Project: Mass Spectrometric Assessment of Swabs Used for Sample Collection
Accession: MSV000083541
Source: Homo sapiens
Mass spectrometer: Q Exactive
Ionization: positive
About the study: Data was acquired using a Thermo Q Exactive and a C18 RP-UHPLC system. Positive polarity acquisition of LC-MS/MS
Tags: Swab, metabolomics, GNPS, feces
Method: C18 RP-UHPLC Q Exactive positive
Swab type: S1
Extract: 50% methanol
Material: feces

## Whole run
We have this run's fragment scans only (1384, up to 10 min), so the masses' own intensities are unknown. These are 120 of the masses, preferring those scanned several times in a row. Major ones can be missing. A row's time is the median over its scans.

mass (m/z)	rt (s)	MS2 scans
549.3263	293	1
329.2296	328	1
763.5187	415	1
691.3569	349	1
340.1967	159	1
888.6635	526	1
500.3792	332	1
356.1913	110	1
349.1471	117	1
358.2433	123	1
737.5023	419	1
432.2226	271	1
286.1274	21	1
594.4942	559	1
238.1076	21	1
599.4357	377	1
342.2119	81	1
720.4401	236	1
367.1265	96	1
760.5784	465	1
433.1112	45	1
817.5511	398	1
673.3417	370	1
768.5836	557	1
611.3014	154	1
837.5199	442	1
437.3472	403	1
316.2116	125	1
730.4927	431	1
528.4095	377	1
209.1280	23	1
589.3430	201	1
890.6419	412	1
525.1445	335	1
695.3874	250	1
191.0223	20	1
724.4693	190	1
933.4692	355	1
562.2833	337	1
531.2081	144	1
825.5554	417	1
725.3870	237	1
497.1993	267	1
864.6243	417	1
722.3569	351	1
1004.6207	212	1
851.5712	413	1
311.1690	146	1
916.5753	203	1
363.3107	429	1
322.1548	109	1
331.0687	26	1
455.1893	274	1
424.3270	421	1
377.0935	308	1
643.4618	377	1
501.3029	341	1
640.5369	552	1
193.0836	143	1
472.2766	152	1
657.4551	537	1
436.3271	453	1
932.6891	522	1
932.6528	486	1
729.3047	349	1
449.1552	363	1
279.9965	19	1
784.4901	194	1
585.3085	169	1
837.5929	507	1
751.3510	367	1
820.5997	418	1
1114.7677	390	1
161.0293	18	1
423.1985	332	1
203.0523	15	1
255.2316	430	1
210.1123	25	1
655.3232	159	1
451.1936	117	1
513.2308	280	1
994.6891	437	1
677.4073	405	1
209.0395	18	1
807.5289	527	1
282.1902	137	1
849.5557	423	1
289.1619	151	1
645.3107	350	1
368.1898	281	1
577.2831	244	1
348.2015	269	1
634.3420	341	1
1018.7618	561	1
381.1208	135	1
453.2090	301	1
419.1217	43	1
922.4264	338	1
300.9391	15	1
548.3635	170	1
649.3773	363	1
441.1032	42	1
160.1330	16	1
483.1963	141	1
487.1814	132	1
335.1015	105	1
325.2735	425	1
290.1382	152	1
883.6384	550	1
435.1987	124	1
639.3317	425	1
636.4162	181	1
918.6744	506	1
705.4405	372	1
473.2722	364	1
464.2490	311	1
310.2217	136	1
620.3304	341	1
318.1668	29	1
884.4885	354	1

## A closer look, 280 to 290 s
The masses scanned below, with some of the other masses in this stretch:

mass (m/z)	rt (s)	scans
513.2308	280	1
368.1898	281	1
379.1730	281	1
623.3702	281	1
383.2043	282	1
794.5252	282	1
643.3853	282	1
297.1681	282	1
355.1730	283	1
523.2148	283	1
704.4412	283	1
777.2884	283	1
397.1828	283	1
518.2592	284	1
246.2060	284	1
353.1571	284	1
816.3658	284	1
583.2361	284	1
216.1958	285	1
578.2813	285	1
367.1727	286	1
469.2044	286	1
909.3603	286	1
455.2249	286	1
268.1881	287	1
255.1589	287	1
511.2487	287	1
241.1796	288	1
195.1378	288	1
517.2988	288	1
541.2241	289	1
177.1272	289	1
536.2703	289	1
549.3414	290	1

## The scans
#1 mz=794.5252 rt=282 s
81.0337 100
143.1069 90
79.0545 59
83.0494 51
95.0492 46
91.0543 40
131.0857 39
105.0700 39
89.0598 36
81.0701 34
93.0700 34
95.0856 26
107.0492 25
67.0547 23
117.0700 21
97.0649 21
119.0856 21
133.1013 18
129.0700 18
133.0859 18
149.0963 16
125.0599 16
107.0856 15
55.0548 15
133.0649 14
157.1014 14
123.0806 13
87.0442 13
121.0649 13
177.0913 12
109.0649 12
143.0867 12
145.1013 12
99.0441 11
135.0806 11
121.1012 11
Ion C40H76NO14+, likely [M+NH4]+ of C40H72O14; structure open. Estimated probability 0.75.
Annotated peaks: 177.0913 C11H13O2+; 157.1014 C12H13+; 149.0963 C10H13O+; 145.1013 C11H13+; 143.1069 C8H15O2+; 135.0806 C9H11O+; 133.0649 C9H9O+; 131.0857 C10H11+; 129.0700 C10H9+; 125.0599 C7H9O2+; 123.0806 C8H11O+; 121.1012 C9H13+; 121.0649 C8H9O+; 119.0856 C9H11+; 117.0700 C9H9+; 109.0649 C7H9O+; 107.0856 C8H11+; 107.0492 C7H7O+; 105.0700 C8H9+; 99.0441 C5H7O2+; 97.0649 C6H9O+; 95.0856 C7H11+; 95.0492 C6H7O+; 93.0700 C7H9+; 91.0543 C7H7+; 89.0598 C4H9O2+; 87.0442 C4H7O2+; 83.0494 C5H7O+; 81.0701 C6H9+; 81.0337 C5H5O+; 79.0545 C6H7+; 67.0547 C5H7+; 55.0548 C4H7+
Candidates for C40H72O14 [M+NH4]+, with the chance of each: 0.23 Roselipin 1B, CCC(C)CC(C)CC(C)C(OC1OC(CO)C(O)C(O)C1O)C(C)C=C(C)C(O)C(C)C=C(C)C(O)C(C)C=C(C)C(=O)OCC(O)C(O)C(O)CO; 0.05 CCC(C)C(C)CC(C)CC(OC1OC(CO)C(O)C(O)C1O)C(C)C=C(C)C(O)C(C)C=C(C)C(O)C(C)C=C(C)C(=O)OCC(O)C(O)C(O)CO; 0.03 CCC(C)CC(C)CC(C)C(OC1OC(CO)C(O)C(O)C1O)C(C)C=C(C)CC(C)(O)C=C(C)C(O)C(C)C=C(C)C(=O)OCC(O)C(O)C(O)CO; 0.69 not listed

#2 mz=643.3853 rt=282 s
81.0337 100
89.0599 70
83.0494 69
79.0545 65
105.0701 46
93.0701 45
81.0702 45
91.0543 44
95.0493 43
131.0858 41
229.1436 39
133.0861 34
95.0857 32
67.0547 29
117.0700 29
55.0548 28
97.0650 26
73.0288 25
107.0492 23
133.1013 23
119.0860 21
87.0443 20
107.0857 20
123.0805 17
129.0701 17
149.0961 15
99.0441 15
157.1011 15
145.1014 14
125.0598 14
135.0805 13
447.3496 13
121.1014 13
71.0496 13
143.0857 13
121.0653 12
Low-mass fragments fit 157.1011 C12H13+, 149.0961 C10H13O+, 145.1014 C11H13+, 143.0857 C11H11+, 135.0805 C9H11O+, 131.0858 C10H11+, 129.0701 C10H9+, 125.0598 C7H9O2+, 123.0805 C8H11O+, 121.1014 C9H13+, 121.0653 C8H9O+, 119.0860 C9H11+, 117.0700 C9H9+, 107.0857 C8H11+, 107.0492 C7H7O+, 105.0701 C8H9+, 99.0441 C5H7O2+, 97.0650 C6H9O+, 95.0857 C7H11+, 95.0493 C6H7O+, 93.0701 C7H9+, 91.0543 C7H7+, 89.0599 C4H9O2+, 87.0443 C4H7O2+, 83.0494 C5H7O+, 81.0702 C6H9+, 81.0337 C5H5O+, 79.0545 C6H7+, 73.0288 C3H5O2+, 71.0496 C4H7O+, 67.0547 C5H7+, 55.0548 C4H7+. Ranked ion formulas (unconfirmed): C37H55O9+, score 0.19. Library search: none.

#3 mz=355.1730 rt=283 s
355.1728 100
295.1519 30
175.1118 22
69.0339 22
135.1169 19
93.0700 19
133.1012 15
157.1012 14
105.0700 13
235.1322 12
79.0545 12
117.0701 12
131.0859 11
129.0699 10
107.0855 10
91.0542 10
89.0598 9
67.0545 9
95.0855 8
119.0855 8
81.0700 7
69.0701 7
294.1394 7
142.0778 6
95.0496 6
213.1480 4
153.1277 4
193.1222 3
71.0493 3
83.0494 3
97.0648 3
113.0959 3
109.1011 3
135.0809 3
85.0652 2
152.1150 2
Ion formula probably C16H28NaO7+. Estimated probability 0.61.
Annotated peaks: 355.1728 C16H28NaO7+ precursor; 295.1519 C14H24NaO5+ (loss of C2H4O2); 235.1322 C14H19O3+; 213.1480 C12H21O3+; 193.1222 C12H17O2+; 175.1118 C12H15O+; 157.1012 C12H13+; 153.1277 C10H17O+; 142.0778 C11H10+•; 135.1169 C10H15+; 135.0809 C9H11O+; 131.0859 C10H11+; 129.0699 C10H9+; 119.0855 C9H11+; 117.0701 C9H9+; 113.0959 C7H13O+; 109.1011 C8H13+; 107.0855 C8H11+; 105.0700 C8H9+; 97.0648 C6H9O+; 95.0855 C7H11+; 95.0496 C6H7O+; 93.0700 C7H9+; 91.0542 C7H7+; 89.0598 C4H9O2+; 85.0652 C5H9O+; 83.0494 C5H7O+; 81.0700 C6H9+; 79.0545 C6H7+; 71.0493 C4H7O+; 69.0701 C5H9+; 69.0339 C4H5O+; 67.0545 C5H7+

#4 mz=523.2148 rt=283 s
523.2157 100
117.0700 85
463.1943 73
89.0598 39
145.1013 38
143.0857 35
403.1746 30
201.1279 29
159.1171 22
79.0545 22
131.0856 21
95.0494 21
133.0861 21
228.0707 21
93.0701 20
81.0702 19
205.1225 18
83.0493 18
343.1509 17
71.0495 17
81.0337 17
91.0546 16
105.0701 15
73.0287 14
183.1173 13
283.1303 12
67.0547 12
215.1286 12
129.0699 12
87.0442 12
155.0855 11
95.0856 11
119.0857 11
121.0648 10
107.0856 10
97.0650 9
Ion C24H36NaO11+, likely [M+Na]+ of C24H36O11; structure open. Estimated probability 0.93.
Annotated peaks: 523.2157 C24H36NaO11+ precursor; 463.1943 C22H32NaO9+ (loss of C2H4O2); 343.1509 C18H24NaO5+; 283.1303 C16H20NaO3+; 215.1286 C11H19O4+; 205.1225 C13H17O2+; 201.1279 C14H17O+; 183.1173 C14H15+; 159.1171 C12H15+; 155.0855 C12H11+; 145.1013 C11H13+; 143.0857 C11H11+; 131.0856 C10H11+; 129.0699 C10H9+; 121.0648 C8H9O+; 119.0857 C9H11+; 117.0700 C9H9+; 107.0856 C8H11+; 105.0701 C8H9+; 97.0650 C6H9O+; 95.0856 C7H11+; 95.0494 C6H7O+; 93.0701 C7H9+; 91.0546 C7H7+; 89.0598 C4H9O2+; 87.0442 C4H7O2+; 83.0493 C5H7O+; 81.0702 C6H9+; 81.0337 C5H5O+; 79.0545 C6H7+; 73.0287 C3H5O2+; 71.0495 C4H7O+; 67.0547 C5H7+

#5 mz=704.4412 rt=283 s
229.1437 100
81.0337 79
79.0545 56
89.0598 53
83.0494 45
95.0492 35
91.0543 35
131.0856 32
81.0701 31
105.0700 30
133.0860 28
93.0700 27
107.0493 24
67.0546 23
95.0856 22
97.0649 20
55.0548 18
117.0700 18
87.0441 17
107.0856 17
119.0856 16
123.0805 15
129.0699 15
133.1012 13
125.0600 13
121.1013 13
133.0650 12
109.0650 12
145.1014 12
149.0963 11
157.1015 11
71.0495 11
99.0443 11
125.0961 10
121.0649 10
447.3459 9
Ion formula probably C32H66NO15+. This spectrum alone may not be enough to confirm it. Estimated probability 0.71.
Annotated peaks: 229.1437 C12H21O4+; 157.1015 C12H13+; 149.0963 C10H13O+; 145.1014 C11H13+; 133.0650 C9H9O+; 131.0856 C10H11+; 129.0699 C10H9+; 125.0961 C8H13O+; 125.0600 C7H9O2+; 123.0805 C8H11O+; 121.1013 C9H13+; 121.0649 C8H9O+; 119.0856 C9H11+; 117.0700 C9H9+; 109.0650 C7H9O+; 107.0856 C8H11+; 107.0493 C7H7O+; 105.0700 C8H9+; 99.0443 C5H7O2+; 97.0649 C6H9O+; 95.0856 C7H11+; 95.0492 C6H7O+; 93.0700 C7H9+; 91.0543 C7H7+; 89.0598 C4H9O2+; 87.0441 C4H7O2+; 83.0494 C5H7O+; 81.0701 C6H9+; 81.0337 C5H5O+; 79.0545 C6H7+; 71.0495 C4H7O+; 67.0546 C5H7+; 55.0548 C4H7+

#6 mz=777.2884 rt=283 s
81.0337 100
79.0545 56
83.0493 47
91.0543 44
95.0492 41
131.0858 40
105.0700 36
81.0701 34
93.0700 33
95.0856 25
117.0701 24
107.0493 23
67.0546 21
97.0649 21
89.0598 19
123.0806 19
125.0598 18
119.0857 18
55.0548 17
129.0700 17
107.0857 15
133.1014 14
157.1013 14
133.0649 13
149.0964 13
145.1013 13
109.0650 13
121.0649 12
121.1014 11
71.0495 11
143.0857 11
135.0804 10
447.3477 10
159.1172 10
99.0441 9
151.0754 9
Low-mass fragments fit 159.1172 C12H15+, 157.1013 C12H13+, 149.0964 C10H13O+, 145.1013 C11H13+, 143.0857 C11H11+, 135.0804 C9H11O+, 131.0858 C10H11+, 129.0700 C10H9+, 125.0598 C7H9O2+, 123.0806 C8H11O+, 121.1014 C9H13+, 121.0649 C8H9O+, 119.0857 C9H11+, 117.0701 C9H9+, 109.0650 C7H9O+, 107.0857 C8H11+, 107.0493 C7H7O+, 105.0700 C8H9+, 99.0441 C5H7O2+, 97.0649 C6H9O+, 95.0856 C7H11+, 95.0492 C6H7O+, 93.0700 C7H9+, 91.0543 C7H7+, 89.0598 C4H9O2+, 83.0493 C5H7O+, 81.0701 C6H9+, 81.0337 C5H5O+, 79.0545 C6H7+, 71.0495 C4H7O+, 67.0546 C5H7+, 55.0548 C4H7+. Formula: undetermined. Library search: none.

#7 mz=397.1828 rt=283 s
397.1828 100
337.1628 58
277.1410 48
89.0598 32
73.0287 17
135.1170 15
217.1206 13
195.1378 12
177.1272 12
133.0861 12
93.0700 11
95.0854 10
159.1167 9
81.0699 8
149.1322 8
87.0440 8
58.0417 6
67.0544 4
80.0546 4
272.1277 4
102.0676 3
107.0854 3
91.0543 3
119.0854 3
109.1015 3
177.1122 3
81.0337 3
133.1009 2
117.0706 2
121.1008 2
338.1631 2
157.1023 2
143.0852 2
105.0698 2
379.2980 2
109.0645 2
Ion C18H30NaO8+, likely [M+Na]+ of C18H30O8; structure open. Estimated probability 0.99. Likely class: Carboxylic acids and derivatives.
Annotated peaks: 397.1828 C18H30NaO8+ precursor; 337.1628 C16H26NaO6+ (loss of C2H4O2); 277.1410 C14H22NaO4+; 217.1206 C12H18NaO2+; 195.1378 C12H19O2+; 177.1272 C12H17O+; 159.1167 C12H15+; 149.1322 C11H17+; 135.1170 C10H15+; 119.0854 C9H11+; 109.1015 C8H13+; 107.0854 C8H11+; 95.0854 C7H11+; 93.0700 C7H9+; 91.0543 C7H7+; 89.0598 C4H9O2+; 87.0440 C4H7O2+; 81.0699 C6H9+; 81.0337 C5H5O+; 73.0287 C3H5O2+; 67.0544 C5H7+

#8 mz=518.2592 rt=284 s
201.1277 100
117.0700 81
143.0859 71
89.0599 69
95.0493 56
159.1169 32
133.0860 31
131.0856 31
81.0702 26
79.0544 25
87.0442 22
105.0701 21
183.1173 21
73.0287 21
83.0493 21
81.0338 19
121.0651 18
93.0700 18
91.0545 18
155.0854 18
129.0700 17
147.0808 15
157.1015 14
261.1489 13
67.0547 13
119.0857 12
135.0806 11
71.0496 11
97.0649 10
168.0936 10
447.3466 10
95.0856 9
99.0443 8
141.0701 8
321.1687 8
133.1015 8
Comes out with scan 4, and together they fit one molecule, C24H36O11, as [M+Na]+ there and [M+NH4]+ here. So this ion is probably C24H40NO11+.
Annotated peaks: 321.1687 C18H25O5+; 261.1489 C16H21O3+; 201.1277 C14H17O+; 183.1173 C14H15+; 159.1169 C12H15+; 157.1015 C12H13+; 155.0854 C12H11+; 147.0808 C10H11O+; 143.0859 C11H11+; 141.0701 C11H9+; 135.0806 C9H11O+; 131.0856 C10H11+; 129.0700 C10H9+; 121.0651 C8H9O+; 119.0857 C9H11+; 117.0700 C9H9+; 105.0701 C8H9+; 99.0443 C5H7O2+; 97.0649 C6H9O+; 95.0856 C7H11+; 95.0493 C6H7O+; 93.0700 C7H9+; 91.0545 C7H7+; 89.0599 C4H9O2+; 87.0442 C4H7O2+; 83.0493 C5H7O+; 81.0702 C6H9+; 81.0338 C5H5O+; 79.0544 C6H7+; 73.0287 C3H5O2+; 71.0496 C4H7O+; 67.0547 C5H7+

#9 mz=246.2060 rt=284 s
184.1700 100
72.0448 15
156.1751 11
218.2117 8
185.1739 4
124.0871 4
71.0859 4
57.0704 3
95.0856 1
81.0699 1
Ion C13H28NO3+, likely [M+H]+ of C13H27NO3; structure open. Estimated probability 0.99.
Annotated peaks: 218.2117 C12H28NO2+ (loss of CO); 184.1700 C11H22NO+ (loss of C2H6O2); 156.1751 C10H22N+ (loss of C3H6O3); 72.0448 C3H6NO+; 71.0859 C5H11+
Candidates for C13H27NO3 [M+H]+, with the chance of each: 0.14 CCCCCCCCN(C=O)CCOCCO (in silico); 0.08 N-[2-(2-hydroxyethoxy)ethyl]nonanamide, CCCCCCCCC(=O)NCCOCCO; 0.78 not listed

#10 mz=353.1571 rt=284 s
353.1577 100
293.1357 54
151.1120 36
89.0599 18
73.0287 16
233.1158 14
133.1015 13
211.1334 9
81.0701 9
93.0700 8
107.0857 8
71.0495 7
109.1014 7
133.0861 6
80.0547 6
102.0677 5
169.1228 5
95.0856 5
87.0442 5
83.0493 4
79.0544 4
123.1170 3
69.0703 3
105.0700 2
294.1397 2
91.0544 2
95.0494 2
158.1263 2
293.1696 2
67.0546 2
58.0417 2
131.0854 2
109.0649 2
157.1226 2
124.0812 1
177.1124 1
Ion C16H26NaO7+, likely [M+Na]+ of C16H26O7; structure open. Estimated probability 0.96.
Annotated peaks: 353.1577 C16H26NaO7+ precursor; 293.1357 C14H22NaO5+ (loss of C2H4O2); 233.1158 C12H18NaO3+; 211.1334 C12H19O3+; 169.1228 C10H17O2+; 151.1120 C10H15O+; 123.1170 C9H15+; 109.1014 C8H13+; 107.0857 C8H11+; 105.0700 C8H9+; 95.0856 C7H11+; 93.0700 C7H9+; 91.0544 C7H7+; 89.0599 C4H9O2+; 87.0442 C4H7O2+; 83.0493 C5H7O+; 81.0701 C6H9+; 79.0544 C6H7+; 73.0287 C3H5O2+; 71.0495 C4H7O+; 69.0703 C5H9+

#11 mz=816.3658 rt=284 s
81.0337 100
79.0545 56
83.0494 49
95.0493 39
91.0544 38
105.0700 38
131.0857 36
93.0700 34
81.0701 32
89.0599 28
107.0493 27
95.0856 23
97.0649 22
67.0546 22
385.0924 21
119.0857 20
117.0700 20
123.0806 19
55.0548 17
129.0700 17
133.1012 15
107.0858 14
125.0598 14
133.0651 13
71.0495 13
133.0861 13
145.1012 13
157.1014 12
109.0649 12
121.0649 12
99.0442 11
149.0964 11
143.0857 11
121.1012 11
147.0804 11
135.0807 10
Low-mass fragments fit 157.1014 C12H13+, 149.0964 C10H13O+, 145.1012 C11H13+, 143.0857 C11H11+, 135.0807 C9H11O+, 131.0857 C10H11+, 129.0700 C10H9+, 125.0598 C7H9O2+, 123.0806 C8H11O+, 121.1012 C9H13+, 121.0649 C8H9O+, 119.0857 C9H11+, 117.0700 C9H9+, 109.0649 C7H9O+, 107.0858 C8H11+, 107.0493 C7H7O+, 105.0700 C8H9+, 99.0442 C5H7O2+, 97.0649 C6H9O+, 95.0856 C7H11+, 95.0493 C6H7O+, 93.0700 C7H9+, 91.0544 C7H7+, 89.0599 C4H9O2+, 83.0494 C5H7O+, 81.0701 C6H9+, 81.0337 C5H5O+, 79.0545 C6H7+, 71.0495 C4H7O+, 67.0546 C5H7+, 55.0548 C4H7+. Formula: undetermined. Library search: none.

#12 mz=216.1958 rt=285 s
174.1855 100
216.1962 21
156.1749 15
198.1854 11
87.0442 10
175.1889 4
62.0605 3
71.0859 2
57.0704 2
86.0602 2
The ion is C12H26NO2+. Estimated probability 1.00.
Annotated peaks: 216.1962 C12H26NO2+ precursor; 198.1854 C12H24NO+ (loss of H2O); 174.1855 C10H24NO+ (loss of C2H2O); 156.1749 C10H22N+ (loss of C2H4O2); 87.0442 C4H7O2+

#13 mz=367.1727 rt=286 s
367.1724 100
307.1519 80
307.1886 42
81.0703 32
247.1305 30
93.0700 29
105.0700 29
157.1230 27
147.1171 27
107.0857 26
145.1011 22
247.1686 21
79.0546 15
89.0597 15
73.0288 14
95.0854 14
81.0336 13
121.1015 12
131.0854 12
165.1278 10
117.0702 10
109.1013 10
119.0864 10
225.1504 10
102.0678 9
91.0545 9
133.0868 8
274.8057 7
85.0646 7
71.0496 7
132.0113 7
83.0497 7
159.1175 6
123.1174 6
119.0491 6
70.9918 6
Ion C17H28NaO7+, likely [M+Na]+ of C17H28O7; structure open. Estimated probability 0.94.
Annotated peaks: 367.1724 C17H28NaO7+ precursor; 307.1519 C15H24NaO5+ (loss of C2H4O2); 247.1686 C16H23O2+; 247.1305 C13H20NaO3+; 165.1278 C11H17O+; 159.1175 C12H15+; 157.1230 C9H17O2+; 147.1171 C11H15+; 145.1011 C11H13+; 131.0854 C10H11+; 123.1174 C9H15+; 121.1015 C9H13+; 119.0864 C9H11+; 119.0491 C8H7O+; 117.0702 C9H9+; 109.1013 C8H13+; 107.0857 C8H11+; 105.0700 C8H9+; 95.0854 C7H11+; 93.0700 C7H9+; 91.0545 C7H7+; 89.0597 C4H9O2+; 85.0646 C5H9O+; 83.0497 C5H7O+; 81.0703 C6H9+; 81.0336 C5H5O+; 79.0546 C6H7+; 73.0288 C3H5O2+; 71.0496 C4H7O+

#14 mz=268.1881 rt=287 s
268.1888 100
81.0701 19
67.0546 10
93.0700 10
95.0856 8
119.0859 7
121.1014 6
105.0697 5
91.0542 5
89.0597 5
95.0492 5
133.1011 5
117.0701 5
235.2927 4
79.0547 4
Comes out with scan 9, and together they fit one molecule, C13H27NO3, as [M+H]+ there and [M+Na]+ here. The ion is then C13H27NNaO3+.
Annotated peaks: 268.1888 C13H27NNaO3+ precursor; 121.1014 C9H13+; 119.0859 C9H11+; 117.0701 C9H9+; 105.0697 C8H9+; 95.0856 C7H11+; 95.0492 C6H7O+; 93.0700 C7H9+; 91.0542 C7H7+; 81.0701 C6H9+; 79.0547 C6H7+; 67.0546 C5H7+

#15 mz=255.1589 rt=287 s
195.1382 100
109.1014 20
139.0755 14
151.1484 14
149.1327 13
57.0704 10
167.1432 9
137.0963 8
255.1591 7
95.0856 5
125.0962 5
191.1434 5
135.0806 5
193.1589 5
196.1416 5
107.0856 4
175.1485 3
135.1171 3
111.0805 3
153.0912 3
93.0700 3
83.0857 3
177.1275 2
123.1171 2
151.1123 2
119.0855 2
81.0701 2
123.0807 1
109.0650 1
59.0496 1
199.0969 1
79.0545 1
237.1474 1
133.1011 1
The ion is C14H23O4+. Estimated probability 0.99.
Annotated peaks: 255.1591 C14H23O4+ precursor; 195.1382 C12H19O2+ (loss of C2H4O2); 193.1589 C13H21O+ (loss of CH2O3); 191.1434 C13H19O+ (loss of CH2O2 + H2O); 167.1432 C11H19O+ (loss of C3H4O3); 151.1484 C11H19+; 149.1327 C11H17+; 139.0755 C8H11O2+; 137.0963 C9H13O+; 135.0806 C9H11O+; 125.0962 C8H13O+; 109.1014 C8H13+; 95.0856 C7H11+; 57.0704 C4H9+

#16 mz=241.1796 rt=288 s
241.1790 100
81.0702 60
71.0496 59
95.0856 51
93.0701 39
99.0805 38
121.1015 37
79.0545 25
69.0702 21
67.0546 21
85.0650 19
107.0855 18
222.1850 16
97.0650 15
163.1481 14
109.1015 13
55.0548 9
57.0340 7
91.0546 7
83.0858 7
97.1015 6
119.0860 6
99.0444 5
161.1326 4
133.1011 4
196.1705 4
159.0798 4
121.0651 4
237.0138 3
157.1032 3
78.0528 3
The ion is C14H25O3+. Estimated probability 0.99.
Annotated peaks: 241.1790 C14H25O3+ precursor; 163.1481 C12H19+ (loss of C2H6O3); 161.1326 C12H17+; 121.1015 C9H13+; 121.0651 C8H9O+; 119.0860 C9H11+; 109.1015 C8H13+; 107.0855 C8H11+; 99.0805 C6H11O+; 99.0444 C5H7O2+; 97.1015 C7H13+; 97.0650 C6H9O+; 95.0856 C7H11+; 93.0701 C7H9+; 91.0546 C7H7+; 85.0650 C5H9O+; 83.0858 C6H11+; 81.0702 C6H9+; 79.0545 C6H7+; 71.0496 C4H7O+; 69.0702 C5H9+; 67.0546 C5H7+; 57.0340 C3H5O+; 55.0548 C4H7+

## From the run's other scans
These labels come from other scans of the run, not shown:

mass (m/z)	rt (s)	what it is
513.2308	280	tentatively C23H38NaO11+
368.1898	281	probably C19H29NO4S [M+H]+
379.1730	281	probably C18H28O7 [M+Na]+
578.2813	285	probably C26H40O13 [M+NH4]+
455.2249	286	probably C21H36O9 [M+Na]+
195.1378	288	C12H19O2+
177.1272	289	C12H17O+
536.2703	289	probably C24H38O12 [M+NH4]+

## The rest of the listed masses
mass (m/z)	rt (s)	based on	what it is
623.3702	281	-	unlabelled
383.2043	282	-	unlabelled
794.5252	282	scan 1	probably C40H72O14 [M+NH4]+
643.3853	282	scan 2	unlabelled
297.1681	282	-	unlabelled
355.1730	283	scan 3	tentatively C16H28NaO7+
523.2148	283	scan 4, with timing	probably [M+Na]+ of the molecule that gives 518.2592 (C24H36O11)
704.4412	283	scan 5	tentatively C32H66NO15+
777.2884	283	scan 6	unlabelled
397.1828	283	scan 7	probably C18H30O8 [M+Na]+
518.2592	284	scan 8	probably C24H36O11 [M+NH4]+
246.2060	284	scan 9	probably C13H27NO3 [M+H]+
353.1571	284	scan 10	probably C16H26O7 [M+Na]+
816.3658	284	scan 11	unlabelled
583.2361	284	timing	probably [M+Na]+ of the molecule that gives 578.2813 (C26H40O13)
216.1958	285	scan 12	C12H26NO2+
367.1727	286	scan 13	probably C17H28O7 [M+Na]+
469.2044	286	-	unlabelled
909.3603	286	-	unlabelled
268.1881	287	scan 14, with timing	probably [M+Na]+ of the molecule that gives 246.2060 (C13H27NO3)
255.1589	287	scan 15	C14H23O4+
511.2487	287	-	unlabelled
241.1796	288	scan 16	C14H25O3+
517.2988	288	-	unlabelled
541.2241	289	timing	probably [M+Na]+ of the molecule that gives 536.2703 (C24H38O12)
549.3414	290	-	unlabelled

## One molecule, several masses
- At 284 s, 2 masses probably come from one molecule, C24H36O11: 518.2592 [M+NH4]+ and 523.2148 [M+Na]+.
- At 284 s, 2 masses probably come from one molecule, C13H27NO3: 246.2060 [M+H]+ and 268.1881 [M+Na]+.
- At 285 s, 2 masses probably come from one molecule, C26H40O13: 578.2813 [M+NH4]+ and 583.2361 [M+Na]+.
- At 289 s, 2 masses probably come from one molecule, C24H38O12: 536.2703 [M+NH4]+ and 541.2241 [M+Na]+.